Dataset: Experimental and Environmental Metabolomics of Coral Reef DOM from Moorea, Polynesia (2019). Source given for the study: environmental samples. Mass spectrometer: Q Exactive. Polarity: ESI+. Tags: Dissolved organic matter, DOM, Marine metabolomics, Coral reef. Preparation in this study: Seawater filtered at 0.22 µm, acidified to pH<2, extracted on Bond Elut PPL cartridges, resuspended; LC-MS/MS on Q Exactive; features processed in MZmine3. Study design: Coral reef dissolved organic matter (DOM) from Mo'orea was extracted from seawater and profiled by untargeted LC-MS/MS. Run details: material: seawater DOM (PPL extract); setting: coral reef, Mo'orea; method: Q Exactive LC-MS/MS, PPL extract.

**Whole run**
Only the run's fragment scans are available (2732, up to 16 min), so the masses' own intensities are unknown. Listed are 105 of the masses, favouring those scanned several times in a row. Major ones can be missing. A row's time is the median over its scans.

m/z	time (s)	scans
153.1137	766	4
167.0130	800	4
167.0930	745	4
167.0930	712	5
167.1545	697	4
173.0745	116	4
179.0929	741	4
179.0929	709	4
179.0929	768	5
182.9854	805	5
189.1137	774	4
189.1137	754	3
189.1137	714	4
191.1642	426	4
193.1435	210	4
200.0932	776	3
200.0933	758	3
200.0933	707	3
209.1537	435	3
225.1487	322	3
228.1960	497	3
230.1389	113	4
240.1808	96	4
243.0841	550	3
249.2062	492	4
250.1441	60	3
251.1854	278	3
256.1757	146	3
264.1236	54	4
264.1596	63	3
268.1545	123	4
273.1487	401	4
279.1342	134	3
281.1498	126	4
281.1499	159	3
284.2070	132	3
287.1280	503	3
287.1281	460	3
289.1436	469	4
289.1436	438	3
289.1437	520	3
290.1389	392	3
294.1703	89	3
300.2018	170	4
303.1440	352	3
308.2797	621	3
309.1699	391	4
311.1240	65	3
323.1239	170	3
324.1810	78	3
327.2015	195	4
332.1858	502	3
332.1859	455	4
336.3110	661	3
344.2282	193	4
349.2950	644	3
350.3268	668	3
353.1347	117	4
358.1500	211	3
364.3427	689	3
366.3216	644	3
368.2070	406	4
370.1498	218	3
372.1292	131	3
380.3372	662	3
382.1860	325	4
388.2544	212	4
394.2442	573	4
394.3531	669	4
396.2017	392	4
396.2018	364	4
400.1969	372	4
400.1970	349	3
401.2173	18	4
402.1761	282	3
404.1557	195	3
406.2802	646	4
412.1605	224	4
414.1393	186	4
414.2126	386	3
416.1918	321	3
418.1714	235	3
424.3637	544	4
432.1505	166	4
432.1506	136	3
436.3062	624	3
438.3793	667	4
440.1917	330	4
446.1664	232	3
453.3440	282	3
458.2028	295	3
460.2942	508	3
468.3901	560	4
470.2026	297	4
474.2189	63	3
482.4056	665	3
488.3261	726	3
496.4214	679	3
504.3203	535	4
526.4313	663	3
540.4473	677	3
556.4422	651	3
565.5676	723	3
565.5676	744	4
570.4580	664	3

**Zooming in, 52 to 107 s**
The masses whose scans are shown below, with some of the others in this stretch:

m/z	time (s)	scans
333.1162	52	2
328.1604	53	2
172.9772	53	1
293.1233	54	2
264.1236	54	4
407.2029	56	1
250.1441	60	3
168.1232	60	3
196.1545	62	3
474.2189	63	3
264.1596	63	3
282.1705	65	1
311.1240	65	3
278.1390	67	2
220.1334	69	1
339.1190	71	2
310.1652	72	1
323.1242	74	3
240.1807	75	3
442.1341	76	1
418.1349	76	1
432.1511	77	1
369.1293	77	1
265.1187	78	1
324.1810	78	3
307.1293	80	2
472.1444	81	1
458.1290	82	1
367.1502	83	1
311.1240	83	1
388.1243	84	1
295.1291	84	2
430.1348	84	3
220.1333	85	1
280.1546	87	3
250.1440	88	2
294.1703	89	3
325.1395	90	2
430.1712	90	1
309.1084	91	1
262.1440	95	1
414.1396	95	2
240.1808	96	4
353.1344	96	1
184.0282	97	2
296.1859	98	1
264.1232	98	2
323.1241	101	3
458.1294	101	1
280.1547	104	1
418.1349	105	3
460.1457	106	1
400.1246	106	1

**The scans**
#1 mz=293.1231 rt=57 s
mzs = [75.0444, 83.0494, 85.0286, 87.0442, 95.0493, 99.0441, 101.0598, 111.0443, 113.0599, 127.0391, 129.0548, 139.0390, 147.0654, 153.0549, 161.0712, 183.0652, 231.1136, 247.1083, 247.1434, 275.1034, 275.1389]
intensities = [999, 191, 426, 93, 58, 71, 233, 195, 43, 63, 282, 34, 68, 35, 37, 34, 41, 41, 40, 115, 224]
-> Composition C12H21O8+; not identified further. (p = 1.00).
Peak assignments:
  75.0444: C3H7O2+
  83.0494: C5H7O+
  85.0286: C4H5O2+
  87.0442: C4H7O2+
  95.0493: C6H7O+
  99.0441: C5H7O2+
  101.0598: C5H9O2+
  111.0443: C6H7O2+
  113.0599: C6H9O2+
  127.0391: C6H7O3+
  129.0548: C6H9O3+
  147.0654: C6H11O4+
Candidates for C12H22O9 [M+H-H2O]+, with the chance of each:
  0.06 alpha-Rha-(1->2)-Rha, CC1OC(OC2C(O)OC(C)C(O)C2O)C(O)C(O)C1O
  0.05 alpha-Rhap-(1->3)-Rhap, CC1OC(OC2C(O)C(C)OC(O)C2O)C(O)C(O)C1O
  0.89 not listed

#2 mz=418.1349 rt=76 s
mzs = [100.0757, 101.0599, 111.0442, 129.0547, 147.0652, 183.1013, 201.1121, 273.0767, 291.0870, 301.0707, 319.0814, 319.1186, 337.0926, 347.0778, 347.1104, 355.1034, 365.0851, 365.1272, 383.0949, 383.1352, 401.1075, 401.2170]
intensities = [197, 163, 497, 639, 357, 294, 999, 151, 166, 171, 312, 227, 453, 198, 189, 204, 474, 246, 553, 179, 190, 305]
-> Ion C17H24NO11+, likely [M+NH4]+ of C17H20O11; structure open. (p = 0.89).
Peak assignments:
  101.0599: C5H9O2+
  111.0442: C6H7O2+
  129.0547: C6H9O3+
  147.0652: C6H11O4+
  183.1013: C10H15O3+
  201.1121: C10H17O4+
  273.0767: C15H13O5+
  291.0870: C15H15O6+
  301.0707: C16H13O6+
  319.0814: C16H15O7+
  337.0926: C16H17O8+
  355.1034: C16H19O9+ loss of CH5NO2
  401.1075: C17H21O11+ loss of NH3

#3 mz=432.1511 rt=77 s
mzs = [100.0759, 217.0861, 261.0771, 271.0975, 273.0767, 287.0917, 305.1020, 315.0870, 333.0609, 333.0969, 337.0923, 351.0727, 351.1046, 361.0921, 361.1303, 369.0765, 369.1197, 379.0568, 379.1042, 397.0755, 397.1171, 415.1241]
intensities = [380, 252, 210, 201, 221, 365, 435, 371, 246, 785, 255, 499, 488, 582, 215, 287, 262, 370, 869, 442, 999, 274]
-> Composition C18H26NO11+; not identified further. (p = 0.99).
Peak assignments:
  217.0861: C13H13O3+
  271.0975: C16H15O4+
  273.0767: C15H13O5+
  287.0917: C16H15O5+
  305.1020: C16H17O6+
  315.0870: C17H15O6+
  333.0609: C16H13O8+
  333.0969: C17H17O7+
  337.0923: C16H17O8+
  361.0921: C18H17O8+
  415.1241: C18H23O11+ loss of NH3

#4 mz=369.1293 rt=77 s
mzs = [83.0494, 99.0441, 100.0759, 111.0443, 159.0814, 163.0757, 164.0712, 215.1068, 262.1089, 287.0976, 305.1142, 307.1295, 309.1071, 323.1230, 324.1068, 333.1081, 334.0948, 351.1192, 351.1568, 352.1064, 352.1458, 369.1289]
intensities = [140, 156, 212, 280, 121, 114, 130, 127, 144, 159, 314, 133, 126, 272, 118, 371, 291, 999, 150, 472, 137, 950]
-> Ion C16H21N2O8+, likely [M+H]+ of C16H20N2O8; structure open. A better scan would help confirm this. (p = 0.81).
Peak assignments:
  83.0494: C5H7O+
  99.0441: C5H7O2+
  100.0759: C5H10NO+
  111.0443: C6H7O2+
  159.0814: C11H11O+
  163.0757: C10H11O2+
  164.0712: C9H10NO2+
  215.1068: C14H15O2+
  305.1142: C15H17N2O5+ loss of CH2O2 + H2O
  307.1295: C15H19N2O5+ loss of CH2O3
  333.1081: C16H17N2O6+ loss of 2 H2O
  351.1192: C16H19N2O7+ loss of H2O
  369.1289: C16H21N2O8+ precursor

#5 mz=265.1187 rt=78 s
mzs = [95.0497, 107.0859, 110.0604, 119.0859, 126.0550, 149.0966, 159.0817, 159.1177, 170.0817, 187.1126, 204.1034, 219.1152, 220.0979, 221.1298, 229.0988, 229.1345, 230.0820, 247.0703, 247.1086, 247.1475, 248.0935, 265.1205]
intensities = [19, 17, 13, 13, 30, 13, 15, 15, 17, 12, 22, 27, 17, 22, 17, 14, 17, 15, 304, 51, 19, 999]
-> Losses from the precursor: H2O to 247.1086. Candidate ion formulas, none certain: C13H17N2O4+ 0.94. The first would be C13H16N2O4 as [M+H]+. Under C13H17N2O4+: peaks explained: 247.1086 C13H15N2O3+, 230.0820 C13H12NO3+, 220.0979 C12H14NO3+, 170.0817 C8H12NO3+, 159.1177 C12H15+, 149.0966 C10H13O+, 126.0550 C6H8NO2+, 119.0859 C9H11+, 110.0604 C6H8NO+, 107.0859 C8H11+, 95.0497 C6H7O+.

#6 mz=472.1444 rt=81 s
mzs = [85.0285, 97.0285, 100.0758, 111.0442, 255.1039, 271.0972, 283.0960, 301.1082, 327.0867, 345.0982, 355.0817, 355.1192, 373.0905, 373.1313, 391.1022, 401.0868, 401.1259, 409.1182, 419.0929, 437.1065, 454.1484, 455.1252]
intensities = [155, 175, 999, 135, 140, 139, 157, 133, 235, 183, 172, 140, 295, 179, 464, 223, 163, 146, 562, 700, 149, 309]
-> Composition C20H26NO12+; not identified further. (p = 0.97).
Peak assignments:
  85.0285: C4H5O2+
  97.0285: C5H5O2+
  111.0442: C6H7O2+
  255.1039: C19H13N+•
  271.0972: C16H15O4+
  283.0960: C17H15O4+
  301.1082: C17H17O5+
  327.0867: C18H15O6+
  345.0982: C18H17O7+
  355.0817: C19H15O7+
  391.1022: C19H19O9+
  401.0868: C20H17O9+

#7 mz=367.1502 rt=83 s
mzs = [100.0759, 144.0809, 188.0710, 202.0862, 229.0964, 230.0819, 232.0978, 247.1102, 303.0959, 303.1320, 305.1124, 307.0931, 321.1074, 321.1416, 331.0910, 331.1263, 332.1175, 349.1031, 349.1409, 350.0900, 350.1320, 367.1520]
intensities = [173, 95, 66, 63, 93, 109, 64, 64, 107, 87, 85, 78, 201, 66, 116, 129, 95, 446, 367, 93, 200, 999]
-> Composition C17H23N2O7+; not identified further. A better scan would help confirm this.

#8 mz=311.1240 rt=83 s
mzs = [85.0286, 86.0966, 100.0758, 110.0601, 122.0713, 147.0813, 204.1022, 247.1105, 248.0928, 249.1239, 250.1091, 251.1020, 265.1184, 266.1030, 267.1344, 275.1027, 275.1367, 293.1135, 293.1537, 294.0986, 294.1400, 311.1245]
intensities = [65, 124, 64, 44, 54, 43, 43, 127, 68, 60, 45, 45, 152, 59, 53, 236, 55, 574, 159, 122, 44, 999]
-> Ion C14H19N2O6+, likely [M+H]+ of C14H18N2O6; structure open. (p = 0.84).
Peak assignments:
  85.0286: C4H5O2+
  86.0966: C5H12N+
  100.0758: C5H10NO+
  110.0601: C6H8NO+
  147.0813: C10H11O+
  204.1022: C12H14NO2+
  248.0928: C13H14NO4+ loss of CH5NO2
  249.1239: C13H17N2O3+ loss of CH2O3
  251.1020: C12H15N2O4+ loss of C2H4O2
  265.1184: C13H17N2O4+ loss of CH2O2
  266.1030: C13H16NO5+ loss of CH3NO
  267.1344: C13H19N2O4+ loss of CO2
  275.1027: C14H15N2O4+ loss of 2 H2O
  293.1135: C14H17N2O5+ loss of H2O
  311.1245: C14H19N2O6+ precursor

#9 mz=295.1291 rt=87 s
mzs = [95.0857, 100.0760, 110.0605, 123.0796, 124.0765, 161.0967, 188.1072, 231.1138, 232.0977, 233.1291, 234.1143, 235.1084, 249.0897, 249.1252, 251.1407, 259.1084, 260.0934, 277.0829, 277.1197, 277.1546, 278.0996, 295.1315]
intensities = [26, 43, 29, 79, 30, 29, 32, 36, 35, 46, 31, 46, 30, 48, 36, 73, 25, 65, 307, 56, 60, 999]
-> Losses from the precursor: H2O to 277.1197, 2 H2O to 259.1084, C2H4O2 to 235.1084, CH2O2 + H2O to 231.1138. Fragments with one fitting formula: 110.0605 C6H8NO+, 100.0760 C5H10NO+, 95.0857 C7H11+.

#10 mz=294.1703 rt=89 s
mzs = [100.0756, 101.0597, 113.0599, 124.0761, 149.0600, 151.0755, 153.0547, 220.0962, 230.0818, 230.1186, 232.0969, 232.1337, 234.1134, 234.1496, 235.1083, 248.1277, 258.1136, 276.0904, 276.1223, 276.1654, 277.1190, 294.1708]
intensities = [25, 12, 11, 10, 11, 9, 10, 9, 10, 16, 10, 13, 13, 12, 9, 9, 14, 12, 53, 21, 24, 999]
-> Tentative composition C16H24NO4+. (p = 0.79).
Peak assignments:
  100.0756: C5H10NO+
  101.0597: C5H9O2+
  113.0599: C6H9O2+
  124.0761: C7H10NO+
  149.0600: C9H9O2+
  151.0755: C9H11O2+
  153.0547: C8H9O3+
  220.0962: C12H14NO3+ loss of C4H10O
  230.1186: C14H16NO2+
  232.0969: C13H14NO3+
  232.1337: C14H18NO2+ loss of C2H6O2
  234.1134: C13H16NO3+ loss of C3H8O
  234.1496: C14H20NO2+ loss of C2H4O2
  248.1277: C14H18NO3+ loss of C2H6O
  294.1708: C16H24NO4+ precursor

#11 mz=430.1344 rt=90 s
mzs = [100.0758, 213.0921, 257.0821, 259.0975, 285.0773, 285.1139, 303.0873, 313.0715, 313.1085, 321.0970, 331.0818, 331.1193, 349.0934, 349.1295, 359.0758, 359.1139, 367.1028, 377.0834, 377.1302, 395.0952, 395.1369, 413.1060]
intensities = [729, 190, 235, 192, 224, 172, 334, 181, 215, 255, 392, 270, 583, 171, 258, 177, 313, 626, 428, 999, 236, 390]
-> Composition C18H24NO11+; not identified further. (p = 0.99).
Peak assignments:
  213.0921: C14H13O2+
  257.0821: C15H13O4+
  259.0975: C15H15O4+
  303.0873: C16H15O6+
  313.0715: C17H13O6+
  321.0970: C16H17O7+
  331.0818: C17H15O7+
  359.0758: C18H15O8+
  367.1028: C17H19O9+ loss of CH5NO2

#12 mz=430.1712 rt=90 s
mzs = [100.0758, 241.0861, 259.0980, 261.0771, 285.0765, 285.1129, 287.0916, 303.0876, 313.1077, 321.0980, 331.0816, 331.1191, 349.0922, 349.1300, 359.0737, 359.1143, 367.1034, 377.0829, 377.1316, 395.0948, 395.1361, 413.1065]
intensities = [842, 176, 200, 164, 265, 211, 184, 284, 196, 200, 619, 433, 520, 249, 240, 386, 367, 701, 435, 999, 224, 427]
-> Composition C19H28NO10+; not identified further. (p = 0.99).
Peak assignments:
  285.0765: C16H13O5+
  285.1129: C17H17O4+
  287.0916: C16H15O5+
  303.0876: C16H15O6+
  313.1077: C18H17O5+
  321.0980: C16H17O7+
  331.0816: C17H15O7+
  349.0922: C17H17O8+
  367.1034: C17H19O9+
  377.1316: C15H23NO10+•

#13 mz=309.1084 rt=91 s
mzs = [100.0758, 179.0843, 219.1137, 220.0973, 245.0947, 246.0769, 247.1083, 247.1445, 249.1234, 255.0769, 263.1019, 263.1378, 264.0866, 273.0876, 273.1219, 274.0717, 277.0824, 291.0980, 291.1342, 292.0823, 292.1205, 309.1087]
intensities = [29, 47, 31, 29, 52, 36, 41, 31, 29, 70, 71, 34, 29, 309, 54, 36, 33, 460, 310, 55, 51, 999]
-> Ion C14H17N2O6+, likely [M+H]+ of C14H16N2O6; structure open. (p = 0.86).
Peak assignments:
  100.0758: C5H10NO+
  219.1137: C12H15N2O2+ loss of C2H2O4
  220.0973: C12H14NO3+ loss of C2H3NO3
  246.0769: C13H12NO4+ loss of CH5NO2
  247.1083: C13H15N2O3+ loss of CH2O3
  255.0769: C14H11N2O3+ loss of 3 H2O
  264.0866: C13H14NO5+ loss of CH3NO
  273.0876: C14H13N2O4+ loss of 2 H2O
  274.0717: C14H12NO5+ loss of H2O + NH3
  277.0824: C13H13N2O5+ loss of CH4O
  291.0980: C14H15N2O5+ loss of H2O
  292.0823: C14H14NO6+ loss of NH3
  309.1087: C14H17N2O6+ precursor

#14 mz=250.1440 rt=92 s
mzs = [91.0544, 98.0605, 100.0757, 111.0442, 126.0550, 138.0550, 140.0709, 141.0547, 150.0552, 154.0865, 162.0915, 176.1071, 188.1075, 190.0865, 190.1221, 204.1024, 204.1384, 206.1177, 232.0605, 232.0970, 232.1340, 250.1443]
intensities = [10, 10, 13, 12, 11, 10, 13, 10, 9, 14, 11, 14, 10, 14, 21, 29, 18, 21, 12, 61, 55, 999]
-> Composition C14H20NO3+; not identified further. (p = 1.00).
Peak assignments:
  91.0544: C7H7+
  98.0605: C5H8NO+
  100.0757: C5H10NO+
  111.0442: C6H7O2+
  126.0550: C6H8NO2+
  138.0550: C7H8NO2+
  140.0709: C7H10NO2+
  141.0547: C7H9O3+
  150.0552: C8H8NO2+
  154.0865: C8H12NO2+ loss of C6H8O
  162.0915: C10H12NO+ loss of C4H8O2
  176.1071: C11H14NO+ loss of C3H6O2
  188.1075: C12H14NO+ loss of C2H6O2
  190.0865: C11H12NO2+ loss of C3H8O
  190.1221: C12H16NO+ loss of C2H4O2
  204.1024: C12H14NO2+ loss of C2H6O
  204.1384: C13H18NO+ loss of CH2O2
  206.1177: C12H16NO2+ loss of C2H4O
  232.1340: C14H18NO2+ loss of H2O
  250.1443: C14H20NO3+ precursor

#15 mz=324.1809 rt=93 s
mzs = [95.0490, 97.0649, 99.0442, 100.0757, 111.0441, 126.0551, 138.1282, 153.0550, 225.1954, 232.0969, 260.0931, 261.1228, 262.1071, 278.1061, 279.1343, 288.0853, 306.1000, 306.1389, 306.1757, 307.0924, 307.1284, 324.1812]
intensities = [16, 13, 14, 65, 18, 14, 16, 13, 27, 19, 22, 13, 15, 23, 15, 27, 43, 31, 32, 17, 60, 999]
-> Tentative composition C17H26NO5+. A better scan would help confirm this.

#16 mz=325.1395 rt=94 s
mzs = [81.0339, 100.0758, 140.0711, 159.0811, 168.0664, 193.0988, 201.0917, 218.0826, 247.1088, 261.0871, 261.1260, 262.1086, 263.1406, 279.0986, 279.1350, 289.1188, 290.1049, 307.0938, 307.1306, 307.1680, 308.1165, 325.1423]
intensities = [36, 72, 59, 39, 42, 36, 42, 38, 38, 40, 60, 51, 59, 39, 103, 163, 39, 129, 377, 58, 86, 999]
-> Losses from the precursor: 2 H2O to 289.1188, CH2O2 to 279.1350, C2H6O to 279.0986. Fragments with one fitting formula: 140.0711 C7H10NO2+, 100.0758 C5H10NO+, 81.0339 C5H5O+.

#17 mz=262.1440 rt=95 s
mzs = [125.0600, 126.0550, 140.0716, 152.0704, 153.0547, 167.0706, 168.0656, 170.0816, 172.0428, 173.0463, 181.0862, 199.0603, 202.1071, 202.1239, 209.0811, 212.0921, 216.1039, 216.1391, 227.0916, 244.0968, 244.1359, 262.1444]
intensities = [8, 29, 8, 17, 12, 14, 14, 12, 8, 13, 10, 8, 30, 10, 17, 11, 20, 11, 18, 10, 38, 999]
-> Tentative composition C15H20NO3+. (p = 0.79).
Peak assignments:
  125.0600: C7H9O2+
  126.0550: C6H8NO2+
  140.0716: C7H10NO2+
  152.0704: C8H10NO2+
  153.0547: C8H9O3+
  167.0706: C9H11O3+ loss of C6H9N
  168.0656: C8H10NO3+ loss of C7H10
  170.0816: C8H12NO3+ loss of C7H8
  181.0862: C10H13O3+ loss of C5H7N
  216.1391: C14H18NO+ loss of CH2O2
  262.1444: C15H20NO3+ precursor

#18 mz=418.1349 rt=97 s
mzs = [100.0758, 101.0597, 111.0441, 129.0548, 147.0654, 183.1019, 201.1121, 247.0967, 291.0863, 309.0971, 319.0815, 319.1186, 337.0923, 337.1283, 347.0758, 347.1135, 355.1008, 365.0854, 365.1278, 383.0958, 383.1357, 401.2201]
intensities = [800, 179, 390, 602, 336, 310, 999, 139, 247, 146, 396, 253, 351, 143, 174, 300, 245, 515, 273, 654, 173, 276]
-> Tentative composition C17H24NO11+. (p = 0.90).
Peak assignments:
  101.0597: C5H9O2+
  111.0441: C6H7O2+
  129.0548: C6H9O3+
  147.0654: C6H11O4+
  183.1019: C10H15O3+
  201.1121: C10H17O4+
  247.0967: C14H15O4+
  291.0863: C15H15O6+
  309.0971: C15H17O7+
  319.0815: C16H15O7+
  337.0923: C16H17O8+
  347.0758: C17H15O8+

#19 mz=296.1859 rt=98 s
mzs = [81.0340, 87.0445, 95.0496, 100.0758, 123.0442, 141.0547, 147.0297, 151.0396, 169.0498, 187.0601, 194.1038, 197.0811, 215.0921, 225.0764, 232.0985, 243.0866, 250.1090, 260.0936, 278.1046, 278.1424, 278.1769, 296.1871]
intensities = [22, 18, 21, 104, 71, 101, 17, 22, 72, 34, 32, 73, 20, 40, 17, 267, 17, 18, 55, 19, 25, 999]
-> Composition C16H26NO4+; not identified further. A better scan would help confirm this.

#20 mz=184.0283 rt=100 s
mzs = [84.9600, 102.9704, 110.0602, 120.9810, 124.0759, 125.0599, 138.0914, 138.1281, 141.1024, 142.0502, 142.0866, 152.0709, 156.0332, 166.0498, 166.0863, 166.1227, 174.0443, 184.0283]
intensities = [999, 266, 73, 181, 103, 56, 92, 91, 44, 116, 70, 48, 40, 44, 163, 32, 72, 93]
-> Reads as inorganic or metal-containing ion. A better scan would help confirm this. (p = 0.78)

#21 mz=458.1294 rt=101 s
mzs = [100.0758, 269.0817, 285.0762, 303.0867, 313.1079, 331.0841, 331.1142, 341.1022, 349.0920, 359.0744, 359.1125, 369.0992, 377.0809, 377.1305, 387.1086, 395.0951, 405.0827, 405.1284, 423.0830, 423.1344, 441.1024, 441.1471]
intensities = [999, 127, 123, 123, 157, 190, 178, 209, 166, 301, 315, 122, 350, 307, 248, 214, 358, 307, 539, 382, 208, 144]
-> Losses from the precursor: NH3 to 441.1024. Fragments with one fitting formula: 100.0758 C5H10NO+.

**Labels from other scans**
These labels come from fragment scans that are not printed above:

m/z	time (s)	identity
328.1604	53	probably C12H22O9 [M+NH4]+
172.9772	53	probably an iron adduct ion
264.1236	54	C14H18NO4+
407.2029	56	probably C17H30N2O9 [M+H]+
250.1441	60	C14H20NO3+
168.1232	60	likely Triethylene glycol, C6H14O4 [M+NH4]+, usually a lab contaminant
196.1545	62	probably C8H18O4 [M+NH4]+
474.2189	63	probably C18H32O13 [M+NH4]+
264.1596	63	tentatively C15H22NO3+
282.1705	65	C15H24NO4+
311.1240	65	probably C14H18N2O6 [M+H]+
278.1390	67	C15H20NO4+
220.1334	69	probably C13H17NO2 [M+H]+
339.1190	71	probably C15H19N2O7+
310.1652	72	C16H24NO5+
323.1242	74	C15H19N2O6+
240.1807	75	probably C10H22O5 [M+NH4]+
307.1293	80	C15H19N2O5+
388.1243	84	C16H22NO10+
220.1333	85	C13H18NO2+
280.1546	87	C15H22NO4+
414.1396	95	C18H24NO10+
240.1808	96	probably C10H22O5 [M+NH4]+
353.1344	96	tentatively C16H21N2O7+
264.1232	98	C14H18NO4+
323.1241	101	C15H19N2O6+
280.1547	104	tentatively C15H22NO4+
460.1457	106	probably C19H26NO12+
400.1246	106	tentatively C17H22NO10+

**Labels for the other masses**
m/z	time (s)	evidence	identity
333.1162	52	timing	probably [M+Na]+ of the molecule that gives 328.1604 (C12H22O9)
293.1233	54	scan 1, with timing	probably [M+H-H2O]+ of the molecule that gives 328.1604 (C12H22O9)
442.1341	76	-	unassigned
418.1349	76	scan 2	probably C17H20O11 [M+NH4]+
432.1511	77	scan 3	C18H26NO11+
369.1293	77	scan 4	probably C16H20N2O8 [M+H]+
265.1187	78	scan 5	unassigned
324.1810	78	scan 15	tentatively C17H26NO5+
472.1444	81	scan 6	C20H26NO12+
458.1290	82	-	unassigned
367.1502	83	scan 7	probably C17H23N2O7+
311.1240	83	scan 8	probably C14H18N2O6 [M+H]+
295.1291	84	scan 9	unassigned
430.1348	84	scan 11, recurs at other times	C18H24NO11+ (perhaps background, or a peak's tail)
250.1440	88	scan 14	C14H20NO3+
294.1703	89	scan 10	tentatively C16H24NO4+
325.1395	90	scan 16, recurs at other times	unassigned (perhaps background, or a peak's tail)
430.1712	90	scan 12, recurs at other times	C19H28NO10+ (perhaps background, or a peak's tail)
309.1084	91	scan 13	probably C14H16N2O6 [M+H]+
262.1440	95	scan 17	tentatively C15H20NO3+
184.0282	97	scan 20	probably an inorganic or metal-containing ion
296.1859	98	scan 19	probably C16H26NO4+
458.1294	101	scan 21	unassigned
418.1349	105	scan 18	tentatively C17H24NO11+

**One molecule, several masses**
- At 53 s, 3 masses probably come from one molecule, C12H22O9: 328.1604 [M+NH4]+, 333.1162 [M+Na]+ and 293.1233 [M+H-H2O]+.